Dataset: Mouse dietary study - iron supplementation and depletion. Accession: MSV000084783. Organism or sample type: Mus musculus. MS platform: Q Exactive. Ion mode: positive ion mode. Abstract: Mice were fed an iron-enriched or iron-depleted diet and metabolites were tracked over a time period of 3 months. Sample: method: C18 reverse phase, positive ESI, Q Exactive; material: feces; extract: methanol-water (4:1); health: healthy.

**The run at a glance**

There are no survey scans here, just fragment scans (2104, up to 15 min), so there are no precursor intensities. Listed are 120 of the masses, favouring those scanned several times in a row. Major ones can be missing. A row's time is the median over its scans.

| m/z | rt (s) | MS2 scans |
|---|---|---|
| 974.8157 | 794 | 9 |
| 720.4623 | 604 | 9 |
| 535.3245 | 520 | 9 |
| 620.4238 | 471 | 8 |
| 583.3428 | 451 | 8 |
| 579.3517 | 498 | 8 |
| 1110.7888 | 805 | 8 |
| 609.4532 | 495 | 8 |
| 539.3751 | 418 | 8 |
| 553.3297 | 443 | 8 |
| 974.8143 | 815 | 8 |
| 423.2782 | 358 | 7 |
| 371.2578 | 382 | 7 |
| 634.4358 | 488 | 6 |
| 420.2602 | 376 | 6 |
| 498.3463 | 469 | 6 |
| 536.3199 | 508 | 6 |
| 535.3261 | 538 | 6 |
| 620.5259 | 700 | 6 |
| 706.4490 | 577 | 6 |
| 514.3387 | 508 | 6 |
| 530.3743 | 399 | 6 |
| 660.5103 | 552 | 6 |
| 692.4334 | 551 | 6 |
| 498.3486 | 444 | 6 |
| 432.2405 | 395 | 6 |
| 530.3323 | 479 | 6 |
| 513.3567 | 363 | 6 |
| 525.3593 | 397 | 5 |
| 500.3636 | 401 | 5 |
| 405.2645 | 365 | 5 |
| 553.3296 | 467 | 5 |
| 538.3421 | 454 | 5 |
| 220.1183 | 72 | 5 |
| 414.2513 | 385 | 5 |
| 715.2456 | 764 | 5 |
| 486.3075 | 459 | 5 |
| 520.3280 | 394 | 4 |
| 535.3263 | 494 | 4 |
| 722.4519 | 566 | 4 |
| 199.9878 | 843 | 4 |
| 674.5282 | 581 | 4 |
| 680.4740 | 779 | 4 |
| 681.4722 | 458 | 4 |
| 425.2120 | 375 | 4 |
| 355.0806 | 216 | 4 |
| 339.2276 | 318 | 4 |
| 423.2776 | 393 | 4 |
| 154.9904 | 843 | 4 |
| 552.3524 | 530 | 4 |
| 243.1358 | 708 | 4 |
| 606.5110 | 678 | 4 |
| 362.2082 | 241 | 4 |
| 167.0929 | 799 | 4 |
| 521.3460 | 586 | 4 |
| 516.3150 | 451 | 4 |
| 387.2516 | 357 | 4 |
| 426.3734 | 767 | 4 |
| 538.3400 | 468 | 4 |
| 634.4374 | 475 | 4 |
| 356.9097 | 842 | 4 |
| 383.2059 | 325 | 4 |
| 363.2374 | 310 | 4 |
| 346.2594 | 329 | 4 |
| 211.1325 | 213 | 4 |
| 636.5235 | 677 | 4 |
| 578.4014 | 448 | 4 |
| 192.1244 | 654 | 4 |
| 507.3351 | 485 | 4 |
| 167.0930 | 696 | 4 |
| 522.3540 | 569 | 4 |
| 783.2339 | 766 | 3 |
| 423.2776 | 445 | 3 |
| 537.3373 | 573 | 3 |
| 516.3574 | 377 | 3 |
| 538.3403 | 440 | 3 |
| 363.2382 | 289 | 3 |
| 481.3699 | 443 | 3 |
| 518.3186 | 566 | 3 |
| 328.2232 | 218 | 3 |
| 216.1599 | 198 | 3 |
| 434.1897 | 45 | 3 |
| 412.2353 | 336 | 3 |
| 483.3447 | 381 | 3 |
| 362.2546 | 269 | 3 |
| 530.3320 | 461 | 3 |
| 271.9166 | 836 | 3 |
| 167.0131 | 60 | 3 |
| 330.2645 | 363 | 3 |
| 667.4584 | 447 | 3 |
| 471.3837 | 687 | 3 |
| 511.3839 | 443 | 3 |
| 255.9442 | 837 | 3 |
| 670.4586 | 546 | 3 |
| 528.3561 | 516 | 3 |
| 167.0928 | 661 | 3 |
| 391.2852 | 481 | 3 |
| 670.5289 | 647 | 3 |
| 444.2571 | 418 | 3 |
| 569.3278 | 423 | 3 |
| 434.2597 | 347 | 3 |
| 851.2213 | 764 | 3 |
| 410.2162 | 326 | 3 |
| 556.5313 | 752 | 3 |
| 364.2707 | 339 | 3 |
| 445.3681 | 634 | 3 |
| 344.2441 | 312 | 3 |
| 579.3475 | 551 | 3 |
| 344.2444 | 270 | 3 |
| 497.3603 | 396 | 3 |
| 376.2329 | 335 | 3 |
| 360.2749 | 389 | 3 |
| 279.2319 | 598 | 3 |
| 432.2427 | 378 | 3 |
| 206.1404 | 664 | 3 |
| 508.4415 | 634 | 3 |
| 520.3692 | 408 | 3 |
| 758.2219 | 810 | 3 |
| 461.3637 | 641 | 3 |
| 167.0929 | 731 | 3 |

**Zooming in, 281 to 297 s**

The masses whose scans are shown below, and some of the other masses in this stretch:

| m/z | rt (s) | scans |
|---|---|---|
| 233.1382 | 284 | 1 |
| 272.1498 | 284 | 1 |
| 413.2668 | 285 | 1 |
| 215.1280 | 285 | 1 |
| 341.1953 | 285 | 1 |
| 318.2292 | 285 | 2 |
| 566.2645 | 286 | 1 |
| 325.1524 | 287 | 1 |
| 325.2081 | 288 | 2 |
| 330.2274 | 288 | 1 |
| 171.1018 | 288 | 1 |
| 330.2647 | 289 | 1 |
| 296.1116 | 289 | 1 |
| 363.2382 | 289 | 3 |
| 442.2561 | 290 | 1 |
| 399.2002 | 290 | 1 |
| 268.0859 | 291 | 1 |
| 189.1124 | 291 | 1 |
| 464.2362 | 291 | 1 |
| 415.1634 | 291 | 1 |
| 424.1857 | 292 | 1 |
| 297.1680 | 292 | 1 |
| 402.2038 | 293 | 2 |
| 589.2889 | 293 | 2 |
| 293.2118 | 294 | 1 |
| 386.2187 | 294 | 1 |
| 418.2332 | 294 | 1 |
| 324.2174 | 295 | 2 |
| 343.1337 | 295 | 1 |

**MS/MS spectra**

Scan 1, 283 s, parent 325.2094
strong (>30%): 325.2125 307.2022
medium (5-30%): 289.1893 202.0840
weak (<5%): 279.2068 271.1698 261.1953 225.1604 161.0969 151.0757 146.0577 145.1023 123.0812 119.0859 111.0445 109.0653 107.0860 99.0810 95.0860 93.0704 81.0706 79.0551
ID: Mass differences fit 2 H2O to 289.1893. Small ions: 123.0812 C8H11O+, 119.0859 C9H11+, 111.0445 C6H7O2+, 109.0653 C7H9O+, 107.0860 C8H11+, 95.0860 C7H11+, 93.0704 C7H9+, 81.0706 C6H9+, 79.0551 C6H7+. No formula scored well. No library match.

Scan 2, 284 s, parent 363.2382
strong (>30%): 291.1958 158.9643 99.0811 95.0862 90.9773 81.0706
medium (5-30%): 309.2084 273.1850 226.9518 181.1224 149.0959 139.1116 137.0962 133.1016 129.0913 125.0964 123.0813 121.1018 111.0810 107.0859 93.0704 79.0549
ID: Ion C18H35O7+, likely [M+H]+ of C18H34O7; structure open.
Peak assignments: 79.0549: C6H7+; 81.0706: C6H9+; 93.0704: C7H9+; 95.0862: C7H11+; 99.0811: C6H11O+; 107.0859: C8H11+; 111.0810: C7H11O+; 121.1018: C9H13+; 123.0813: C8H11O+; 125.0964: C8H13O+; 129.0913: C7H13O2+; 133.1016: C10H13+; 137.0962: C9H13O+; 139.1116: C9H15O+; 149.0959: C10H13O+; 181.1224: C11H17O2+; 273.1850: C18H25O2+; 291.1958: C18H27O3+; 309.2084: C18H29O4+

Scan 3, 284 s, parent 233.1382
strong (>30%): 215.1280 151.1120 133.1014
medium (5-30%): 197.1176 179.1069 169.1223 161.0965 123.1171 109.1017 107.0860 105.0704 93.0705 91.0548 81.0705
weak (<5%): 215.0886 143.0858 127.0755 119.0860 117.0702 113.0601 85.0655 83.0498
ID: Ion C11H21O5+, likely [M+H]+ of C11H20O5; structure open.
Peak assignments: 81.0705: C6H9+; 91.0548: C7H7+; 93.0705: C7H9+; 105.0704: C8H9+; 107.0860: C8H11+; 109.1017: C8H13+; 113.0601: C6H9O2+; 123.1171: C9H15+; 133.1014: C10H13+; 151.1120: C10H15O+; 161.0965: C11H13O+; 169.1223: C10H17O2+; 179.1069: C11H15O2+; 197.1176: C11H17O3+; 215.1280: C11H19O4+
Structure candidates for C11H20O5 [M+H]+, most likely first: 3-hydroxyundecanedioic acid, O=C(O)CCCCCCCC(O)CC(=O)O: 45%; not listed: 55%

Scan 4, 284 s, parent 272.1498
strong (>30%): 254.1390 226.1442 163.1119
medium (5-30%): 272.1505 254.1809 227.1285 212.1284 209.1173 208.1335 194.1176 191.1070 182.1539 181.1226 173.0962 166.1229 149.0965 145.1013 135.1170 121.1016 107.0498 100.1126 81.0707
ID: Ion formula C13H22NO5+; adduct and structure open.
Peak assignments: 81.0707: C6H9+; 100.1126: C6H14N+; 107.0498: C7H7O+; 121.1016: C9H13+; 135.1170: C10H15+; 145.1013: C11H13+; 149.0965: C10H13O+; 163.1119: C11H15O+; 166.1229: C10H16NO+; 173.0962: C12H13O+; 181.1226: C11H17O2+; 182.1539: C11H20NO+; 191.1070: C12H15O2+; 194.1176: C11H16NO2+; 208.1335: C12H18NO2+; 209.1173: C12H17O3+; 212.1284: C11H18NO3+; 226.1442: C12H20NO3+; 227.1285: C12H19O4+; 254.1390: C13H20NO4+; 272.1505: precursor

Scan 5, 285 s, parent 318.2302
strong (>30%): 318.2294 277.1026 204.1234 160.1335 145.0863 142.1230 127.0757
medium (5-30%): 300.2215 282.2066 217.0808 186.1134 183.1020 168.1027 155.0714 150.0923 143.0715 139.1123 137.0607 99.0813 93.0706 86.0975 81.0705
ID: Mass differences fit H2O to 300.2215. Small ions: 143.0715 C7H11O3+, 139.1123 C9H15O+, 99.0813 C6H11O+, 93.0706 C7H9+, 86.0975 C5H12N+, 81.0705 C6H9+. No formula scored well. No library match.

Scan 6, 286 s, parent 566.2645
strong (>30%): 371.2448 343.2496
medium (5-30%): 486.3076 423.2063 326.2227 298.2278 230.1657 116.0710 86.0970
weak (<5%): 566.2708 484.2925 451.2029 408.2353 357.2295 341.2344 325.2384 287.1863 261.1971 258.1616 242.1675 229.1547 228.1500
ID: Mass differences fit SO3 to 486.3076. Small ions: 116.0710 C5H10NO2+, 86.0970 C5H12N+. No formula scored well. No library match.

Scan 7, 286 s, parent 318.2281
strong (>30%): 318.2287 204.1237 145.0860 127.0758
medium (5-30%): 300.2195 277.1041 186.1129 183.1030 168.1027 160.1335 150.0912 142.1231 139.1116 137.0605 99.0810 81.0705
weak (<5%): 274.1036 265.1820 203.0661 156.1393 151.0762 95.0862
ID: Ion C16H32NO5+; neutral C16H31NO5, RDBE 2; structure open.
Peak assignments: 81.0705: C6H9+; 95.0862: C7H11+; 99.0810: C6H11O+; 127.0758: C7H11O2+; 137.0605: C8H9O2+; 139.1116: C9H15O+; 142.1231: C8H16NO+; 145.0860: C7H13O3+; 150.0912: C9H12NO+; 151.0762: C9H11O2+; 156.1393: C9H18NO+; 160.1335: C8H18NO2+; 168.1027: C9H14NO2+; 186.1129: C9H16NO3+; 204.1237: C9H18NO4+; 265.1820: C16H25O3+; 300.2195: C16H30NO4+; 318.2287: precursor

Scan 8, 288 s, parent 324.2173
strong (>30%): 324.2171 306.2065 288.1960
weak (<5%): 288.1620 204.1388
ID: Ion C18H30NO4+, likely [M+H]+ of C18H29NO4; structure open.
Peak assignments: 288.1960: C18H26NO2+; 306.2065: C18H28NO3+; 324.2171: precursor

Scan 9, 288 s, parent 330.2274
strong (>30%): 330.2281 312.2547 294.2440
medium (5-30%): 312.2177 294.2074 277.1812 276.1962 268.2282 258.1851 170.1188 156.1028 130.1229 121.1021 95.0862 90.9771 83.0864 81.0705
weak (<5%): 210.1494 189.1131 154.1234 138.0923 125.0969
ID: Tentative composition C17H32NO5+.
Peak assignments: 81.0705: C6H9+; 83.0864: C6H11+; 95.0862: C7H11+; 121.1021: C9H13+; 125.0969: C8H13O+; 130.1229: C7H16NO+; 138.0923: C8H12NO+; 154.1234: C9H16NO+; 156.1028: C8H14NO2+; 170.1188: C9H16NO2+; 189.1131: C9H17O4+; 210.1494: C12H20NO2+; 258.1851: C17H24NO+; 268.2282: C16H30NO2+; 276.1962: C17H26NO2+; 277.1812: C17H25O3+; 294.2074: C17H28NO3+; 312.2177: C17H30NO4+; 330.2281: precursor

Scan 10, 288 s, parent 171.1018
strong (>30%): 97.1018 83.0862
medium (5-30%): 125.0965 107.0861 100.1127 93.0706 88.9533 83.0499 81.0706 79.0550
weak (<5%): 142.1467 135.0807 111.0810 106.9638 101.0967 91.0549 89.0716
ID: Ion formula C9H15O3+; adduct and structure open.
Peak assignments: 79.0550: C6H7+; 81.0706: C6H9+; 83.0499: C5H7O+; 83.0862: C6H11+; 93.0706: C7H9+; 97.1018: C7H13+; 107.0861: C8H11+; 125.0965: C8H13O+

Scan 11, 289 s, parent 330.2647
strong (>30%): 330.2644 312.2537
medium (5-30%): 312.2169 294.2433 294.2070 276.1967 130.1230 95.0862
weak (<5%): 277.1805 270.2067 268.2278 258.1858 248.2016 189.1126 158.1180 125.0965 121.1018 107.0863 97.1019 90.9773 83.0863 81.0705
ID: Ion formula C18H36NO4+; adduct and structure open.
Peak assignments: 81.0705: C6H9+; 83.0863: C6H11+; 95.0862: C7H11+; 97.1019: C7H13+; 107.0863: C8H11+; 121.1018: C9H13+; 125.0965: C8H13O+; 130.1230: C7H16NO+; 158.1180: C8H16NO2+; 189.1126: C9H17O4+; 248.2016: C16H26NO+; 268.2278: C16H30NO2+; 270.2067: C15H28NO3+; 294.2433: C18H32NO2+; 312.2537: C18H34NO3+; 330.2644: precursor

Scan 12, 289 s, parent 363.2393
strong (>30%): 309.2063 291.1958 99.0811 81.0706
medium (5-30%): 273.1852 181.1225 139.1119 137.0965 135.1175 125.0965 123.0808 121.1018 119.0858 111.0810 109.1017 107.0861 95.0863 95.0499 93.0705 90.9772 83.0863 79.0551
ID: Ion C18H35O7+, likely [M+H]+ of C18H34O7; structure open.
Peak assignments: 79.0551: C6H7+; 81.0706: C6H9+; 83.0863: C6H11+; 93.0705: C7H9+; 95.0499: C6H7O+; 95.0863: C7H11+; 99.0811: C6H11O+; 107.0861: C8H11+; 109.1017: C8H13+; 111.0810: C7H11O+; 119.0858: C9H11+; 121.1018: C9H13+; 123.0808: C8H11O+; 125.0965: C8H13O+; 135.1175: C10H15+; 137.0965: C9H13O+; 139.1119: C9H15O+; 181.1225: C11H17O2+; 273.1852: C18H25O2+; 291.1958: C18H27O3+; 309.2063: C18H29O4+

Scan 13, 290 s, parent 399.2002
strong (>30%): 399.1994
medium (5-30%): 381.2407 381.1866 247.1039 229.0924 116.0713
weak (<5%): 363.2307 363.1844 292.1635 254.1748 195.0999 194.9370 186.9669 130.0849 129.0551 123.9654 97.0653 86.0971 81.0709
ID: Ion formula C18H32NaO8+; adduct and structure open. Another ion of the same compound would help confirm this.

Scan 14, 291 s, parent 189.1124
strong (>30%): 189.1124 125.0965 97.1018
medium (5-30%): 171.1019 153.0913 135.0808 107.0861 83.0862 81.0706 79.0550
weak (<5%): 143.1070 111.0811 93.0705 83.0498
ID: Level 2: Azelaic acid | C9H16O4 | [M+H]+ | C(=O)(O)CCCCCCCC(=O)O In shorthand, FA 9:1;O2. (Lipids and lipid-like molecules / Fatty Acyls).
Peak assignments: 79.0550: C6H7+; 81.0706: C6H9+; 83.0498: C5H7O+; 83.0862: C6H11+; 93.0705: C7H9+; 97.1018: C7H13+; 107.0861: C8H11+; 111.0811: C7H11O+; 125.0965: C8H13O+; 135.0808: C9H11O+; 143.1070: C8H15O2+; 153.0913: C9H13O2+; 171.1019: C9H15O3+; 189.1124: precursor

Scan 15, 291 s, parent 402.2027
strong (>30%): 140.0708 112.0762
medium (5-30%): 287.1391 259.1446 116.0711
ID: Ion C21H28N3O5+, likely [M+H]+ of C21H27N3O5; structure open. Likely class: Polypeptides.
Peak assignments: 112.0762: C6H10NO+; 116.0711: C5H10NO2+; 140.0708: C7H10NO2+; 259.1446: C15H19N2O2+; 287.1391: C16H19N2O3+
Structure candidates for C21H27N3O5 [M+H]+, most likely first: CC(=O)N1CCCC1C(=O)NC(Cc1ccccc1)C(=O)N1CCCC1C(=O)O (in silico): 20%; not listed: 80%

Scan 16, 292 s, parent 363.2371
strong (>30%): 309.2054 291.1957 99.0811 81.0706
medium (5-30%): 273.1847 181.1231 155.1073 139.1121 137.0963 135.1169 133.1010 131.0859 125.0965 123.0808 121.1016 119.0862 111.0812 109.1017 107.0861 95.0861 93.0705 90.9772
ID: Ion C18H35O7+, likely [M+H]+ of C18H34O7; structure open.
Peak assignments: 81.0706: C6H9+; 93.0705: C7H9+; 95.0861: C7H11+; 99.0811: C6H11O+; 107.0861: C8H11+; 109.1017: C8H13+; 111.0812: C7H11O+; 119.0862: C9H11+; 121.1016: C9H13+; 123.0808: C8H11O+; 125.0965: C8H13O+; 131.0859: C10H11+; 133.1010: C10H13+; 135.1169: C10H15+; 137.0963: C9H13O+; 139.1121: C9H15O+; 155.1073: C9H15O2+; 181.1231: C11H17O2+; 273.1847: C18H25O2+; 291.1957: C18H27O3+

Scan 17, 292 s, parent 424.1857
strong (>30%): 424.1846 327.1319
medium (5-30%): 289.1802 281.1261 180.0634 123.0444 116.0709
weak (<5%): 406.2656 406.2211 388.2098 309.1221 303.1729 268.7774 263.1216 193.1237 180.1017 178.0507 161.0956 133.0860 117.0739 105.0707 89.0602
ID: Elutes with scan 15, and the two masses fit one molecule, C21H27N3O5, as [M+H]+ there and [M+Na]+ here. The ion is then C21H27N3NaO5+.
Peak assignments: 116.0709: C5H10NO2+; 123.0444: C7H7O2+; 178.0507: C9H8NO3+; 180.0634: C7H11NNaO3+; 281.1261: C15H18N2NaO2+; 289.1802: C18H25O3+; 309.1221: C16H18N2NaO3+; 327.1319: C16H20N2NaO4+; 424.1846: precursor
Structure candidates for C21H27N3O5 [M+Na]+, most likely first: CC(=O)N1CCCC1C(=O)NC(Cc1ccccc1)C(=O)N1CCCC1C(=O)O (in silico): 21%; not listed: 79%

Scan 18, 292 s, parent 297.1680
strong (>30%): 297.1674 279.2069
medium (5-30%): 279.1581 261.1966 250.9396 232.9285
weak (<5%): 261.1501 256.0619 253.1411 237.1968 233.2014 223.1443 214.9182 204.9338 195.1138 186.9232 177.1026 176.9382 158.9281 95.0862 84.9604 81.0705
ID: Likely inorganic or metal-containing ion. A better scan would help confirm this.

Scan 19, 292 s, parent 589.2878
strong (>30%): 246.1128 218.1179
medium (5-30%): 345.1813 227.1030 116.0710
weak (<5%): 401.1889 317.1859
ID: Tentative composition C29H41N4O9+.
Peak assignments: 116.0710: C5H10NO2+; 218.1179: C13H16NO2+; 227.1030: C10H15N2O4+; 246.1128: C14H16NO3+; 345.1813: C19H25N2O4+

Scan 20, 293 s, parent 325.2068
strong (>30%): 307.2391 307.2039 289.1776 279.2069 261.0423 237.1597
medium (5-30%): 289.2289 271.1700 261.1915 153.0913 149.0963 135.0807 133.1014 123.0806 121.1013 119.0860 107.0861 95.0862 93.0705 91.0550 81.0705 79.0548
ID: Mass differences fit CH2O2 + H2O to 261.1915. Small ions: 121.1013 C9H13+, 119.0860 C9H11+, 107.0861 C8H11+, 95.0862 C7H11+, 93.0705 C7H9+, 91.0550 C7H7+, 81.0705 C6H9+, 79.0548 C6H7+. No formula scored well. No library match.

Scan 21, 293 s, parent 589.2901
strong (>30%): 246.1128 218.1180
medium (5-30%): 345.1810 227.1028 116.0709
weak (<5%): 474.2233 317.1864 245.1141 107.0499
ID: Tentative composition C29H41N4O9+.
Peak assignments: 116.0709: C5H10NO2+; 218.1180: C13H16NO2+; 227.1028: C10H15N2O4+; 246.1128: C14H16NO3+; 345.1810: C19H25N2O4+

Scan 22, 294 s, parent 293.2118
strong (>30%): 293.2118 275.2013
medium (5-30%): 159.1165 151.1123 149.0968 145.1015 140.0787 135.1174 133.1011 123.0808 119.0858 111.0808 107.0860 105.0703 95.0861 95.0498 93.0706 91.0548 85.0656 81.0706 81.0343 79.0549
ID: Ion formula C18H29O3+; adduct and structure open. Likely class: Fatty Acyls.
Peak assignments: 79.0549: C6H7+; 81.0343: C5H5O+; 81.0706: C6H9+; 85.0656: C5H9O+; 91.0548: C7H7+; 93.0706: C7H9+; 95.0498: C6H7O+; 95.0861: C7H11+; 105.0703: C8H9+; 107.0860: C8H11+; 111.0808: C7H11O+; 119.0858: C9H11+; 123.0808: C8H11O+; 133.1011: C10H13+; 135.1174: C10H15+; 145.1015: C11H13+; 149.0968: C10H13O+; 151.1123: C10H15O+; 159.1165: C12H15+; 275.2013: C18H27O2+; 293.2118: precursor

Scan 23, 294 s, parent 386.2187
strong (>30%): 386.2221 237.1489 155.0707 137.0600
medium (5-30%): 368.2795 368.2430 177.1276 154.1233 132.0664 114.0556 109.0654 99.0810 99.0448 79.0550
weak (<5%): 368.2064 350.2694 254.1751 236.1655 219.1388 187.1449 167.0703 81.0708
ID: Ranked ion formulas (unconfirmed): C19H32NO7+, score 0.88. If C19H32NO7+: assigned product ions: 368.2064 C19H30NO6+, 254.1751 C14H24NO3+, 237.1489 C14H21O3+, 236.1655 C14H22NO2+, 219.1388 C14H19O2+, 177.1276 C12H17O+, 167.0703 C9H11O3+, 155.0707 C8H11O3+, 154.1233 C9H16NO+, 137.0600 C8H9O2+, 132.0664 C5H10NO3+, 114.0556 C5H8NO2+, 109.0654 C7H9O+, 99.0810 C6H11O+, 99.0448 C5H7O2+, 81.0708 C6H9+, 79.0550 C6H7+. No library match.

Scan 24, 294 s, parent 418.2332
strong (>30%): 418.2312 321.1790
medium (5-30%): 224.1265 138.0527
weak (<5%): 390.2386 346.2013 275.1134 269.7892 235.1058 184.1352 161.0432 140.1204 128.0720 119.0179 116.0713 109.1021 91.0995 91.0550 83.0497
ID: Ion C20H33N3NaO5+, likely [M+Na]+ of C20H33N3O5; structure open. Likely class: Polypeptides.
Peak assignments: 83.0497: C5H7O+; 91.0550: C7H7+; 109.1021: C8H13+; 116.0713: C5H10NO2+; 128.0720: C6H10NO2+; 138.0527: C5H9NNaO2+; 161.0432: C4H10NaO5+; 224.1265: C10H19NNaO3+; 235.1058: C10H16N2NaO3+; 321.1790: C15H26N2NaO4+; 390.2386: C19H33N3NaO4+; 418.2312: precursor
Structure candidates for C20H33N3O5 [M+Na]+, most likely first: CCCC(=O)NC(C(=O)N1CCCC1C(=O)N1CCCC1C(=O)O)C(C)CC (in silico): 14%; CCC(C)C(=O)NC(C(=O)N1CCCC1C(=O)N1CCCC1C(=O)O)C(C)C (in silico): 4%; CCC(C)C(NC(=O)C(C)C)C(=O)N1CCCC1C(=O)N1CCCC1C(=O)O (in silico): 3%; not listed: 79%

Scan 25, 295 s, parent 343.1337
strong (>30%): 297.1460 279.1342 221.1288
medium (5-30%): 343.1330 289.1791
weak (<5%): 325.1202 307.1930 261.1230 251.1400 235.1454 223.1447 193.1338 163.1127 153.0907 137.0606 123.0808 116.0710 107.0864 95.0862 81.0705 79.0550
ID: Ranked ion formulas (unconfirmed): C15H23N2O5S+, score 0.21. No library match.

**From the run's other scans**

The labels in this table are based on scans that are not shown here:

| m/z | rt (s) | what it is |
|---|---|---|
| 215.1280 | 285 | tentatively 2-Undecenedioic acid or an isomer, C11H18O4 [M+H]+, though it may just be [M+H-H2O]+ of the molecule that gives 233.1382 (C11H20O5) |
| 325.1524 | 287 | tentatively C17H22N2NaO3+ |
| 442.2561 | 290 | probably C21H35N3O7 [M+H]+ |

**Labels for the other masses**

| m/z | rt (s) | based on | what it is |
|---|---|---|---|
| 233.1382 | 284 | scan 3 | probably C11H20O5 [M+H]+ |
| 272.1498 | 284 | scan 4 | C13H22NO5+ |
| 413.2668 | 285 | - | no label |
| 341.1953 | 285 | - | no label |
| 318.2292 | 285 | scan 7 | C16H32NO5+ |
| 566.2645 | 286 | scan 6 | no label |
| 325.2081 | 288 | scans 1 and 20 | no label |
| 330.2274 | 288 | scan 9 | tentatively C17H32NO5+ |
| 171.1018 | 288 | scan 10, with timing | probably [M+H-H2O]+ of the molecule that gives 189.1124 (putatively Azelaic acid) |
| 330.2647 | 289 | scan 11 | C18H36NO4+ |
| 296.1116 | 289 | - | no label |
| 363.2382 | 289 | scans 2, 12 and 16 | probably C18H34O7 [M+H]+ |
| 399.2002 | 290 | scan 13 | probably C18H32NaO8+ |
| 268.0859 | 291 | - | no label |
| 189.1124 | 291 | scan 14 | putatively Azelaic acid, C9H16O4 [M+H]+ |
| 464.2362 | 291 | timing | probably [M+Na]+ of the molecule that gives 442.2561 (C21H35N3O7) |
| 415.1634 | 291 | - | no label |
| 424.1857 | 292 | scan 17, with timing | probably [M+Na]+ of the molecule that gives 402.2038 (C21H27N3O5) |
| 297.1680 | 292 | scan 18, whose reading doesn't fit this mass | no label |
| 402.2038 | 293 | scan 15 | probably C21H27N3O5 [M+H]+ |
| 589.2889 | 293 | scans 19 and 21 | tentatively C29H41N4O9+ |
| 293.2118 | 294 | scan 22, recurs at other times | C18H29O3+ (perhaps background, or a peak's tail) |
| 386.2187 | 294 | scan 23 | no label |
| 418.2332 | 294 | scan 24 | probably C20H33N3O5 [M+Na]+ |
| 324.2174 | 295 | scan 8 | probably C18H29NO4 [M+H]+ |
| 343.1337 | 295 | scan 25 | no label |

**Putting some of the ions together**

- At 290 s, 2 masses probably come from one molecule, C21H35N3O7: 442.2561 [M+H]+ and 464.2362 [M+Na]+.
- At 291 s, 2 masses probably come from one molecule, putatively Azelaic acid (C9H16O4): 189.1124 [M+H]+ and 171.1018 [M+H-H2O]+.
- At 293 s, 2 masses probably come from one molecule, C21H27N3O5: 402.2038 [M+H]+ and 424.1857 [M+Na]+.